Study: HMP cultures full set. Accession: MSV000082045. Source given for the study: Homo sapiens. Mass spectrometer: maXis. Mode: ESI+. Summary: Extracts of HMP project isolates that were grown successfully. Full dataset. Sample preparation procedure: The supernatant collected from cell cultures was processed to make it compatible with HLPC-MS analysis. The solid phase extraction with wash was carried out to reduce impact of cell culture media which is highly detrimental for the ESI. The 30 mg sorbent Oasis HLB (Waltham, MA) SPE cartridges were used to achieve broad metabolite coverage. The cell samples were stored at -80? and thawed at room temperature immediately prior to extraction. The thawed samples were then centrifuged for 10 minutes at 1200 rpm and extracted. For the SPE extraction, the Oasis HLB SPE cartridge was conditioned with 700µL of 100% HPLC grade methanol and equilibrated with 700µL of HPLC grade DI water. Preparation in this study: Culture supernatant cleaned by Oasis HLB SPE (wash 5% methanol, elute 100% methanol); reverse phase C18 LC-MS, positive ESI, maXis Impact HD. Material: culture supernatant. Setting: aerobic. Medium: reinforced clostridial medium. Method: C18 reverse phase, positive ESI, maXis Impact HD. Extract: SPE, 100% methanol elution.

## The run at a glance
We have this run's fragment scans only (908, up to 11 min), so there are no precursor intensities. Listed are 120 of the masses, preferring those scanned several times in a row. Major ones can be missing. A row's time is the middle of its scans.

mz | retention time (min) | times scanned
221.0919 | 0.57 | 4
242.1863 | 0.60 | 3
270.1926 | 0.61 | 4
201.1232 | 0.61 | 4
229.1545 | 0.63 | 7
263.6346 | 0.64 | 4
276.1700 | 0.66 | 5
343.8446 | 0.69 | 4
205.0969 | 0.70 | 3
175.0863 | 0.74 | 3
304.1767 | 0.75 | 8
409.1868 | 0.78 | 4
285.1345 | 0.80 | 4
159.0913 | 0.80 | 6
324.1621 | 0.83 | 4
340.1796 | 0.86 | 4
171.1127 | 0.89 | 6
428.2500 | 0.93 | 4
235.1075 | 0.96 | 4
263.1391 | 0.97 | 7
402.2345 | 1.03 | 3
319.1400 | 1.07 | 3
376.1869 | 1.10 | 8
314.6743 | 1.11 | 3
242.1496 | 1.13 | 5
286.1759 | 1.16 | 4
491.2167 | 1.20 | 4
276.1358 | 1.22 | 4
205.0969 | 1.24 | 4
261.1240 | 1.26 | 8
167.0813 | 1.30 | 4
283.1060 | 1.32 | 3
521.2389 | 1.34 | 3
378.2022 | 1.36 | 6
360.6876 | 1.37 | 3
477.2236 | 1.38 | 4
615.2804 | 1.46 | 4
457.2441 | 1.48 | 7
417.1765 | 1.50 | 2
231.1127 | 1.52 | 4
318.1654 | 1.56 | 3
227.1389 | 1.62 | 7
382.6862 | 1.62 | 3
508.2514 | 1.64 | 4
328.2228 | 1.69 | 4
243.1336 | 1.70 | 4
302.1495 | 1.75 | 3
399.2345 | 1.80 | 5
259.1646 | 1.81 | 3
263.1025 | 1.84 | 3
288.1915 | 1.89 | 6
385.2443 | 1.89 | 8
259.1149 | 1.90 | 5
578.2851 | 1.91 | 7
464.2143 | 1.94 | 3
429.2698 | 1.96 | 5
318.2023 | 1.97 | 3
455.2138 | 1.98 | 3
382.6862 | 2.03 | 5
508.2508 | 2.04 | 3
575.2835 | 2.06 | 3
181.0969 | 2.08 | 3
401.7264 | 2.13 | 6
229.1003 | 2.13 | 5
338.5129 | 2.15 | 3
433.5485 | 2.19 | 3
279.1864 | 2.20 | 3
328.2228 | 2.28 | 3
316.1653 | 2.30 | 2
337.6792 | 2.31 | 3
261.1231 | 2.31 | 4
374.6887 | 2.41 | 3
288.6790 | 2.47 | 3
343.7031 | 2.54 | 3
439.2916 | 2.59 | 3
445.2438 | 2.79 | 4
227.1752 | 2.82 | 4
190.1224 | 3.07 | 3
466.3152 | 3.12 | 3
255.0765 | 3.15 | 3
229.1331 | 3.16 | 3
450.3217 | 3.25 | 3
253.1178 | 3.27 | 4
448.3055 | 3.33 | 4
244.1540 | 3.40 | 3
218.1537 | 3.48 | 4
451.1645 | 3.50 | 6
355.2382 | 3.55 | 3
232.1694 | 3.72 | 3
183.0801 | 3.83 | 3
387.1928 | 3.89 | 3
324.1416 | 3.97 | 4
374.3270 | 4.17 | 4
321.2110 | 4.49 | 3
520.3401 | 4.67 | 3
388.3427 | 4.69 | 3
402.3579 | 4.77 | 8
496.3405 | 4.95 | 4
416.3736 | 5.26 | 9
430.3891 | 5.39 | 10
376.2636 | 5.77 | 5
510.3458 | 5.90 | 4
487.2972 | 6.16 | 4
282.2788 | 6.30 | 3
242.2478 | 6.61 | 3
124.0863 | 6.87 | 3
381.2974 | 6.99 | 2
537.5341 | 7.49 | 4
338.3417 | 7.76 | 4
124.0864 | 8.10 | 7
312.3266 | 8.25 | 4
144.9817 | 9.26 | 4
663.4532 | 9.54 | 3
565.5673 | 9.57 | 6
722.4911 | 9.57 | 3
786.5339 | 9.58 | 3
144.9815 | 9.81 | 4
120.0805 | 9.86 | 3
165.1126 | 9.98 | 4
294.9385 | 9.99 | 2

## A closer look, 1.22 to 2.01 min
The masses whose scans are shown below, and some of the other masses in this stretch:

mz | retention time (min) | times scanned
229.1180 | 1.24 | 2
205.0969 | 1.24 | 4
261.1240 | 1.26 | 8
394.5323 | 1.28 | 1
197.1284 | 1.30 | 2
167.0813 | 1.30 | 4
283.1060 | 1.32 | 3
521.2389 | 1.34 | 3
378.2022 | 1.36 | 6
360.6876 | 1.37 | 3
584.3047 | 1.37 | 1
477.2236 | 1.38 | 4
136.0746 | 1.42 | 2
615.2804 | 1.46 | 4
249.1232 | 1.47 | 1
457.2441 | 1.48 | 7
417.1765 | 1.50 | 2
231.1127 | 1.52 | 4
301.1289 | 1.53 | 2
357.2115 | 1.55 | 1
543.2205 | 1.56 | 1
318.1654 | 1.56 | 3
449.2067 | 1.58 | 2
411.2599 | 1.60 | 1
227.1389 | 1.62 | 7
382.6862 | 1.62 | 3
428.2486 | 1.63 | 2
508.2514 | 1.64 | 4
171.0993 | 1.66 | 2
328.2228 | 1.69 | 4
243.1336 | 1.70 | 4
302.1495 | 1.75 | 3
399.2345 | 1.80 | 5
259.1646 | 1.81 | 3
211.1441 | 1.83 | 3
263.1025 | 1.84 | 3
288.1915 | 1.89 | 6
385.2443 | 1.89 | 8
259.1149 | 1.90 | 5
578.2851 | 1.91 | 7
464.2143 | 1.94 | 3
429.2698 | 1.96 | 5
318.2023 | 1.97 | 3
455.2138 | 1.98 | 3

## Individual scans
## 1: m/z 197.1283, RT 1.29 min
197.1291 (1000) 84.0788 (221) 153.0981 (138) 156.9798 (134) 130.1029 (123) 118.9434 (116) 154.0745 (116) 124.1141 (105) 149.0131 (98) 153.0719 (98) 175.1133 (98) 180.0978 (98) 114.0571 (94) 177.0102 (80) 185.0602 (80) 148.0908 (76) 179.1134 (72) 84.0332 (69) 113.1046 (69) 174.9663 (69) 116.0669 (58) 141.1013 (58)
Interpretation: Best ion formula, uncertain: C10H17N2O2+. May be an in-source fragment.

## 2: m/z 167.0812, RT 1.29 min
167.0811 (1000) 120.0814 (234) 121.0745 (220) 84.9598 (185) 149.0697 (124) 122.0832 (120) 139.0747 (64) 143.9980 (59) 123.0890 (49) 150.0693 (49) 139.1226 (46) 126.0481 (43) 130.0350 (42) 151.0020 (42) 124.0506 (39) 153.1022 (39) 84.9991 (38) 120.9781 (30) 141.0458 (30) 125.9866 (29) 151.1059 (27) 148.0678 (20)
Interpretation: Ion formula C8H11N2O2+; adduct and structure open. This scan alone may not settle the call.

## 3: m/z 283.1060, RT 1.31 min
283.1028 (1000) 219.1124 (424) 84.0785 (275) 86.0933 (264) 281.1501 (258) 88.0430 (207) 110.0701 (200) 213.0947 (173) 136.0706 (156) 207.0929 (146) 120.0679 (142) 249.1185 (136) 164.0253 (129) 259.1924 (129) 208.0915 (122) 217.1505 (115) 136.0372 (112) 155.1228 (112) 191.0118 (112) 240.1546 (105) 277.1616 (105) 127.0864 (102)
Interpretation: Ion formula C14H16N2NaO3+; adduct and structure open. This ion alone may not settle the call.

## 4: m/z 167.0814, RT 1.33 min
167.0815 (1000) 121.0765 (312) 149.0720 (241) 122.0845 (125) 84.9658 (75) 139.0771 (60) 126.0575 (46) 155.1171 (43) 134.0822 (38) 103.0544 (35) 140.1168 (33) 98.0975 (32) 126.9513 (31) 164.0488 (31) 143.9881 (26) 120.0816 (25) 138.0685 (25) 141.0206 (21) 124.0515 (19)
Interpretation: Ion formula C8H11N2O2+; adduct and structure open. This scan alone may not settle the call.

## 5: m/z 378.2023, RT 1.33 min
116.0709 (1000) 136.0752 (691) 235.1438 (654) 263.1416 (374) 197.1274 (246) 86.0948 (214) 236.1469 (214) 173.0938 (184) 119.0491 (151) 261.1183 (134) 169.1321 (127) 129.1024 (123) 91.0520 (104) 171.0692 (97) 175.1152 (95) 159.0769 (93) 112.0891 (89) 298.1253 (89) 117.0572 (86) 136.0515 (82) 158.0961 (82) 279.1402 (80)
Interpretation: Best ion formula, uncertain: C19H28N3O5+.
Chance of each structure for C19H27N3O5 [M+H]+:
  Val-Tyr-Pro, CC(C)C(N)C(=O)NC(Cc1ccc(O)cc1)C(=O)N1CCCC1C(=O)O: 21%
  Tyr-Val-Pro, CC(C)C(NC(=O)C(N)Cc1ccc(O)cc1)C(=O)N1CCCC1C(=O)O: 14%
  none of these: 65%
Peak assignments:
  263.1416 = C17H17N3+•
  235.1438 = C13H19N2O2+ (loss of C6H9NO3)
  197.1274 = C10H17N2O2+ (loss of C9H11NO3)
  173.0938 = C10H11N3+•
  169.1321 = C9H17N2O+
  159.0769 = C6H11N2O3+
  158.0961 = C11H12N+
  136.0752 = C8H10NO+
  129.1024 = C6H13N2O+
  119.0491 = C8H7O+
  116.0709 = C5H10NO2+

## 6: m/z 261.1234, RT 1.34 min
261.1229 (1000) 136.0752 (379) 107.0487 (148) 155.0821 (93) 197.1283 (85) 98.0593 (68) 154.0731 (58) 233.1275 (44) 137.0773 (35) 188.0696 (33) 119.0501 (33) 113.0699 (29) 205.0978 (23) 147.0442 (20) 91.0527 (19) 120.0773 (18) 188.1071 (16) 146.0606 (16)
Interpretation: Tentative: cyclo(tyrosyl-prolyl) (C14H16N2O3, [M+H]+), O=C1C(Cc2ccc(O)cc2)N=C(O)C2CCCN12, or a close isomer.
Peak assignments:
  261.1229 = C14H17N2O3+ precursor
  233.1275 = C13H17N2O2+ (loss of CO)
  188.1071 = C12H14NO+ (loss of C2H3NO2)
  155.0821 = C7H11N2O2+ (loss of C7H6O)
  154.0731 = C7H10N2O2+•
  147.0442 = C9H7O2+ (loss of C5H10N2O)
  136.0752 = C8H10NO+ (loss of C6H7NO2)
  113.0699 = C5H9N2O+ (loss of C9H8O2)
  107.0487 = C7H7O+ (loss of C7H10N2O2)
  98.0593 = C5H8NO+ (loss of C9H9NO2)

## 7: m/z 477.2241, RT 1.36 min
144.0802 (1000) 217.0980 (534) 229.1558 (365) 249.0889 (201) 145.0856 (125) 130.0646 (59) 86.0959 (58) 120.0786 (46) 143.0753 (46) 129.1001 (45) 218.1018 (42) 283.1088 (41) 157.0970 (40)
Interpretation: Small ions: 144.0802 C10H10N+, 130.0646 C9H8N+, 86.0959 C5H12N+.

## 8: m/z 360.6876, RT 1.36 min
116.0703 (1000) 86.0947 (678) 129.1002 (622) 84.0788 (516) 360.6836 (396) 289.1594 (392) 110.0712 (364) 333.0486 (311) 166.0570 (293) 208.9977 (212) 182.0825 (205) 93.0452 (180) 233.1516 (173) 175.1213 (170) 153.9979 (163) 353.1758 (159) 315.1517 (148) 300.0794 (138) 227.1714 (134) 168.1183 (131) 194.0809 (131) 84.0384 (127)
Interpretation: Small ions: 116.0703 C5H10NO2+.

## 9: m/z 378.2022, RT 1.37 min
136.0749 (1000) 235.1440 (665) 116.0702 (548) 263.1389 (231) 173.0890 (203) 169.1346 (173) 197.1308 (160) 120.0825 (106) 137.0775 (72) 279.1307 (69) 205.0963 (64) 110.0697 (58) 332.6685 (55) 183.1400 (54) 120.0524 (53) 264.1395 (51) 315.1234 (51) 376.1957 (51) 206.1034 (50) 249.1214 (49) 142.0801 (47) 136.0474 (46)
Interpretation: [M+H]+ of C19H27N3O5; a weak lead is Tyr-Val-Pro, CC(C)C(NC(=O)C(N)Cc1ccc(O)cc1)C(=O)N1CCCC1C(=O)O or something close to it.
Peak assignments:
  263.1389 = C14H19N2O3+ (loss of C5H9NO2)
  249.1214 = C13H17N2O3+ (loss of C6H11NO2)
  235.1440 = C13H19N2O2+ (loss of C6H9NO3)
  205.0963 = C11H13N2O2+ (loss of C8H15NO3)
  197.1308 = C15H17+ (loss of C4H11N3O5)
  136.0749 = C8H10NO+
  116.0702 = C5H10NO2+

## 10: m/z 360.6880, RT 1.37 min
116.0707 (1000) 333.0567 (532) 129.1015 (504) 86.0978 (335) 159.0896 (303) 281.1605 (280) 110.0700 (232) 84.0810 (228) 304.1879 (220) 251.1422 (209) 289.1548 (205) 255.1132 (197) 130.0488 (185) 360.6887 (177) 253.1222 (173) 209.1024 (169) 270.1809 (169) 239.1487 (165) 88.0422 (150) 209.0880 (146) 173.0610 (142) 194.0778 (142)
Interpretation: Small ions: 116.0707 C5H10NO2+, 84.0810 C5H10N+.

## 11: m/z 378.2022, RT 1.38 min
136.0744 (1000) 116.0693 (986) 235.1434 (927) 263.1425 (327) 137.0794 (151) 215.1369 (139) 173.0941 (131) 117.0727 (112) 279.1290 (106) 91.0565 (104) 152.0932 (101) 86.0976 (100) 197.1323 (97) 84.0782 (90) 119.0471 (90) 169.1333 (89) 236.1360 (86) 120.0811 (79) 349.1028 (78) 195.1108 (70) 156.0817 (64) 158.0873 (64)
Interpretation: [M+H]+ of C19H27N3O5; a weak lead is Tyr-Val-Pro, CC(C)C(NC(=O)C(N)Cc1ccc(O)cc1)C(=O)N1CCCC1C(=O)O or something close to it. Class: Carboxylic acids and derivatives.
Peak assignments:
  263.1425 = C17H17N3+•
  235.1434 = C13H19N2O2+ (loss of C6H9NO3)
  215.1369 = C10H19N2O3+ (loss of C9H9NO2)
  197.1323 = C15H17+ (loss of C4H11N3O5)
  195.1108 = C10H15N2O2+ (loss of C9H13NO3)
  173.0941 = C10H11N3+•
  169.1333 = C9H17N2O+
  152.0932 = C8H12N2O+•
  136.0744 = C8H10NO+
  120.0811 = C8H10N+
  116.0693 = C5H10NO2+

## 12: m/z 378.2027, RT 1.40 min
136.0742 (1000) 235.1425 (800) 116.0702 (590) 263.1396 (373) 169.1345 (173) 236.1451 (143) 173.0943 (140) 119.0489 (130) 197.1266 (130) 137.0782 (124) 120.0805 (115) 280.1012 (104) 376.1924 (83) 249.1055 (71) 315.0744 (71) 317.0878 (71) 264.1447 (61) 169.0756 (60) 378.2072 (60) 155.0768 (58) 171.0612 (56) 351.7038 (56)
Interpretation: [M+H]+ of C19H27N3O5; a weak lead is Tyr-Val-Pro, CC(C)C(NC(=O)C(N)Cc1ccc(O)cc1)C(=O)N1CCCC1C(=O)O or something close to it.
Peak assignments:
  263.1396 = C14H19N2O3+ (loss of C5H9NO2)
  235.1425 = C13H19N2O2+ (loss of C6H9NO3)
  197.1266 = C10H17N2O2+ (loss of C9H11NO3)
  169.0756 = C11H9N2+
  136.0742 = C8H10NO+
  120.0805 = C8H10N+
  119.0489 = C8H7O+
  116.0702 = C5H10NO2+

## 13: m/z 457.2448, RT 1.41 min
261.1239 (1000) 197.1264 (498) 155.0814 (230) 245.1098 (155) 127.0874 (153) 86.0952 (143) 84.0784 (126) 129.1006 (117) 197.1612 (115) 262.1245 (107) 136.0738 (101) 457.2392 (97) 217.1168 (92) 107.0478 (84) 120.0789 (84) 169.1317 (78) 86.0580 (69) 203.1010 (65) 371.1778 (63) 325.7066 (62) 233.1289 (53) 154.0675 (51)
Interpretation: Ion C24H33N4O5+, likely [M+H]+ of C24H32N4O5; structure open. Class: Carboxylic acids and derivatives. This scan alone may not settle the call.
Chance of each structure for C24H32N4O5 [M+H]+:
  Mabetailiamide, CC(C)C1NC(=O)C2CCCN2C(=O)C(Cc2ccc(O)cc2)NC(=O)C2CCCN2C1=O: 44%
  none of these: 56%
Peak assignments:
  457.2392 = C24H33N4O5+ precursor
  261.1239 = C14H17N2O3+ (loss of C10H16N2O2)
  233.1289 = C13H17N2O2+
  217.1168 = C9H17N2O4+
  203.1010 = C8H15N2O4+
  197.1264 = C10H17N2O2+
  155.0814 = C7H11N2O2+
  127.0874 = C6H11N2O+
  86.0952 = C5H12N+

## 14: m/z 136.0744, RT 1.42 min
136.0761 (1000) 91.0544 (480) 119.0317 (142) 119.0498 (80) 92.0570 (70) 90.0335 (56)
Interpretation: Best ion formula, uncertain: C8H10NO+. This scan alone may not settle the call.
Peak assignments:
  136.0761 = C8H10NO+ precursor
  119.0498 = C8H7O+ (loss of NH3)
  91.0544 = C7H7+ (loss of CH3NO)
  90.0335 = C6H4N+ (loss of C2H6O)

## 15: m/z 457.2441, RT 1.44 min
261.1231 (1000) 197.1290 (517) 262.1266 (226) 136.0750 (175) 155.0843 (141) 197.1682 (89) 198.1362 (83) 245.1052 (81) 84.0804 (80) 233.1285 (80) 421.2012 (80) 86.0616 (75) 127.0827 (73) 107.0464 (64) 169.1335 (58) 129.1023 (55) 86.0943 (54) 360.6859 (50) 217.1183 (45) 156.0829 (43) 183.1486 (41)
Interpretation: [M+H]+ of C24H32N4O5; a weak lead is Mabetailiamide, CC(C)C1NC(=O)C2CCCN2C(=O)C(Cc2ccc(O)cc2)NC(=O)C2CCCN2C1=O or something close to it.
Peak assignments:
  261.1231 = C14H17N2O3+ (loss of C10H16N2O2)
  245.1052 = C17H13N2+
  233.1285 = C13H17N2O2+
  217.1183 = C9H17N2O4+
  197.1290 = C10H17N2O2+
  183.1486 = C10H19N2O+
  169.1335 = C9H17N2O+
  155.0843 = C12H11+
  136.0750 = C8H10NO+
  129.1023 = C6H13N2O+
  84.0804 = C5H10N+

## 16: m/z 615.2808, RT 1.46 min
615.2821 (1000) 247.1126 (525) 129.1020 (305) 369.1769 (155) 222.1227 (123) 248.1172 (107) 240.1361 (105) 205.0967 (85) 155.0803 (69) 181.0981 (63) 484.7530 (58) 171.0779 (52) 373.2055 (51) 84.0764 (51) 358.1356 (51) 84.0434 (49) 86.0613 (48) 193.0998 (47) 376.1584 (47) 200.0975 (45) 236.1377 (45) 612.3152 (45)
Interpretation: Ion C26H43N6O9S+, likely [M+H]+ of C26H42N6O9S; structure open. Class: Polypeptides. This scan alone may not settle the call.
Peak assignments:
  615.2821 = C26H43N6O9S+ precursor
  236.1377 = C12H18N3O2+
  222.1227 = C11H16N3O2+
  205.0967 = C11H13N2O2+
  155.0803 = C7H11N2O2+
  129.1020 = C6H13N2O+
  84.0434 = C4H6NO+

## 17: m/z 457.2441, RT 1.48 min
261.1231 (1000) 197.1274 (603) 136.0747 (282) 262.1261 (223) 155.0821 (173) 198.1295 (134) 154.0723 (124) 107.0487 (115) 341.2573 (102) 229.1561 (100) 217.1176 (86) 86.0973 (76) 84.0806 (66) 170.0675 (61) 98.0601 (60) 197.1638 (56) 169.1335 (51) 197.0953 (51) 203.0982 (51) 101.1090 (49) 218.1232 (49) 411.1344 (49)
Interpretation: [M+H]+ of C24H32N4O5; a weak lead is Mabetailiamide, CC(C)C1NC(=O)C2CCCN2C(=O)C(Cc2ccc(O)cc2)NC(=O)C2CCCN2C1=O or something close to it. Class: Carboxylic acids and derivatives.
Peak assignments:
  341.2573 = C22H33N2O+ (loss of C2N2O4)
  261.1231 = C14H17N2O3+ (loss of C10H16N2O2)
  229.1561 = C14H19N3+•
  217.1176 = C9H17N2O4+
  197.1638 = C11H21N2O+
  197.1274 = C10H17N2O2+
  197.0953 = C14H13O+
  169.1335 = C9H17N2O+
  155.0821 = C7H11N2O2+
  154.0723 = C7H10N2O2+•
  136.0747 = C8H10NO+
  107.0487 = C7H7O+
  98.0601 = C5H8NO+
  86.0973 = C5H12N+
  84.0806 = C5H10N+

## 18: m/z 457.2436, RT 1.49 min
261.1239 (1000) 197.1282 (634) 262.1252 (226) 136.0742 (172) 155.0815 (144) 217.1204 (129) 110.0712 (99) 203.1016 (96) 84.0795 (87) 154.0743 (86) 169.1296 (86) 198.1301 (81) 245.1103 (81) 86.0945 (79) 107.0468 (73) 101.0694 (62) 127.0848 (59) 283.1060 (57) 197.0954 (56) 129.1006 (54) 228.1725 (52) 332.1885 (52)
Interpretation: [M+H]+ of C24H32N4O5; a weak lead is Mabetailiamide, CC(C)C1NC(=O)C2CCCN2C(=O)C(Cc2ccc(O)cc2)NC(=O)C2CCCN2C1=O or something close to it.
Peak assignments:
  283.1060 = C16H15N2O3+ (loss of C8H18N2O2)
  261.1239 = C14H17N2O3+ (loss of C10H16N2O2)
  228.1725 = C16H22N+
  203.1016 = C8H15N2O4+
  197.1282 = C10H17N2O2+
  197.0954 = C14H13O+
  155.0815 = C7H11N2O2+
  110.0712 = C5H8N3+
  84.0795 = C5H10N+

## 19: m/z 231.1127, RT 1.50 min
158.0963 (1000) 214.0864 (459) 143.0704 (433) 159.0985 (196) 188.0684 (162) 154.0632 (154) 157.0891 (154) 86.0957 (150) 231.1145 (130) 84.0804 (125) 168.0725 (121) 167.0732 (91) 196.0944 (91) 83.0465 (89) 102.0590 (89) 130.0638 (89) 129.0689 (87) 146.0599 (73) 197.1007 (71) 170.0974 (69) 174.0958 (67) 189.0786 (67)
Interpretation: Ion C13H15N2O2+, likely [M+H]+ of C13H14N2O2; structure open.
Chance of each structure for C13H14N2O2 [M+H]+:
  Tetrahydroharman-3-carboxylic acid, CC1NC(C(=O)O)Cc2c1[nH]c1ccccc21: 14%
  none of these: 86%
Peak assignments:
  231.1145 = C13H15N2O2+ precursor
  214.0864 = C13H12NO2+ (loss of NH3)
  158.0963 = C11H12N+ (loss of C2H3NO2)
  157.0891 = C11H11N+•
  146.0599 = C9H8NO+ (loss of C4H7NO)
  130.0638 = C9H8N+ (loss of C4H7NO2)
  129.0689 = C10H9+ (loss of C3H6N2O2)
  84.0804 = C5H10N+ (loss of C8H5NO2)

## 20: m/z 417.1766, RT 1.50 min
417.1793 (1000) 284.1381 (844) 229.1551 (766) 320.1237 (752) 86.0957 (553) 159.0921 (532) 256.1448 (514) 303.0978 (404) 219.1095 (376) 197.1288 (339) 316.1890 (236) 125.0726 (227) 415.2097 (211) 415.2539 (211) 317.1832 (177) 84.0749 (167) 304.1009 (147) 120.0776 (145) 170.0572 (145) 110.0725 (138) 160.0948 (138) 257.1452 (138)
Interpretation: [M+H]+ of C20H24N4O6; a weak lead is O=C(O)CC(NC(=O)C(Cc1c[nH]c2ccccc12)NC(=O)C1CCCN1)C(=O)O or something close to it.
Peak assignments:
  417.1793 = C20H25N4O6+ precursor
  320.1237 = C15H18N3O5+ (loss of C5H7NO)
  317.1832 = C18H25N2O3+ (loss of C2N2O3)
  316.1890 = C17H24N4O2+•
  303.0978 = C15H15N2O5+ (loss of C5H10N2O)
  284.1381 = C16H18N3O2+ (loss of C4H7NO4)
  256.1448 = C15H18N3O+ (loss of C5H7NO5)
  197.1288 = C10H17N2O2+
  159.0921 = C10H11N2+
  86.0957 = C5H12N+

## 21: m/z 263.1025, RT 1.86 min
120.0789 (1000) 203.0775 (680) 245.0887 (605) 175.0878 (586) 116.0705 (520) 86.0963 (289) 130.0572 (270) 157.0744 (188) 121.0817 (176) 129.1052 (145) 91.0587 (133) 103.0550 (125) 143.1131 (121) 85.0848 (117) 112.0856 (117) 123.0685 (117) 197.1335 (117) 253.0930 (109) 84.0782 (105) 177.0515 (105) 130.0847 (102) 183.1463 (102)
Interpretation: Ion C13H15N2O4+, likely [M+H]+ of C13H14N2O4; structure open.

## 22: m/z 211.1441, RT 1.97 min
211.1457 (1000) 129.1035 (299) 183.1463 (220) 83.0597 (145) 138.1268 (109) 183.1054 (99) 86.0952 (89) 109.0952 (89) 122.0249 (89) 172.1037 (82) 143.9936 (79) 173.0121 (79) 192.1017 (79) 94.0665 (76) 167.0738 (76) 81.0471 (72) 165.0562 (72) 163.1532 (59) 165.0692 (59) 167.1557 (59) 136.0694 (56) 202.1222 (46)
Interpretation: Small ions: 86.0952 C5H12N+, 83.0597 C4H7N2+.

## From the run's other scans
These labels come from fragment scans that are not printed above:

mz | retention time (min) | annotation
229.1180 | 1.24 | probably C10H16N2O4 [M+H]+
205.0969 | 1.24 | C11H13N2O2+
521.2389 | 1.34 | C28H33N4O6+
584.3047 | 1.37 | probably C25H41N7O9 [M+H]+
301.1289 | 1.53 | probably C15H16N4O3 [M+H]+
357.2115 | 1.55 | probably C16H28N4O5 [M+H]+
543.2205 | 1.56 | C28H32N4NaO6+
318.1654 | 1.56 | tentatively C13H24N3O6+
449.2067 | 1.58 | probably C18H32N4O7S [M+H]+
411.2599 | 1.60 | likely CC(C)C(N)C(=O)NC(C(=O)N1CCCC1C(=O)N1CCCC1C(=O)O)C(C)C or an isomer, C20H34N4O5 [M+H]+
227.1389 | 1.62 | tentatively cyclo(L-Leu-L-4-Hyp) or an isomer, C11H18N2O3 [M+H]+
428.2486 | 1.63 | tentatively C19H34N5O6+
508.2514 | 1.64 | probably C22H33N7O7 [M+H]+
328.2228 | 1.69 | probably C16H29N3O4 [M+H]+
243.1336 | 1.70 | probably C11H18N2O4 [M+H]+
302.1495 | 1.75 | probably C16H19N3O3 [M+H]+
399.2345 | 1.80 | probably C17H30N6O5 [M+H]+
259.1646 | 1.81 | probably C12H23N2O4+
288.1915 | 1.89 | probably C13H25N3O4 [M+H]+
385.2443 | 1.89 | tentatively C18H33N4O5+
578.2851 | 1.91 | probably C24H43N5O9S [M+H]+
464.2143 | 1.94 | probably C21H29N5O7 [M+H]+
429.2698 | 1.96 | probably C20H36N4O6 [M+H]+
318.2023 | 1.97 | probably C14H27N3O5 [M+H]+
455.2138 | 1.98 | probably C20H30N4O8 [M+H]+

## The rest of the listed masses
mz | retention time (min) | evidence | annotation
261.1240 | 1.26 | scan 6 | tentatively cyclo(tyrosyl-prolyl) or an isomer, C14H16N2O3 [M+H]+
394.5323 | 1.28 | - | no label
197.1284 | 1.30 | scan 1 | tentatively C10H17N2O2+
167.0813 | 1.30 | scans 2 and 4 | probably C8H11N2O2+
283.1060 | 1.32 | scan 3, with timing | probably [M+Na]+ of the molecule that gives 261.1240 (tentatively cyclo(tyrosyl-prolyl) or an isomer)
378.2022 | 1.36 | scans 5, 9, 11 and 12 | tentatively Tyr-Val-Pro or an isomer, C19H27N3O5 [M+H]+
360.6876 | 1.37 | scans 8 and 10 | no label
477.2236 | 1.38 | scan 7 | no label
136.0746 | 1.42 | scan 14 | tentatively C8H10NO+
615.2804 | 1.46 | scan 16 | probably C26H42N6O9S [M+H]+
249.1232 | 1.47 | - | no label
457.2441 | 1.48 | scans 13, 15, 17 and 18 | tentatively Mabetailiamide or an isomer, C24H32N4O5 [M+H]+
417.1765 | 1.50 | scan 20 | tentatively O=C(O)CC(NC(=O)C(Cc1c[nH]c2ccccc12)NC(=O)C1CCCN1)C(=O)O or an isomer, C20H24N4O6 [M+H]+
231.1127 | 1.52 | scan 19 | probably C13H14N2O2 [M+H]+
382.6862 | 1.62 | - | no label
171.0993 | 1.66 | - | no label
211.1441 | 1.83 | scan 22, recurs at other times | no label (perhaps background, or a peak's tail)
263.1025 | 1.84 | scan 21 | probably C13H14N2O4 [M+H]+
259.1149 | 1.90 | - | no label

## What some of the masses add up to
- At 1.26 min, 2 masses probably come from one molecule, tentatively cyclo(tyrosyl-prolyl) or an isomer (C14H16N2O3): 261.1240 [M+H]+ and 283.1060 [M+Na]+.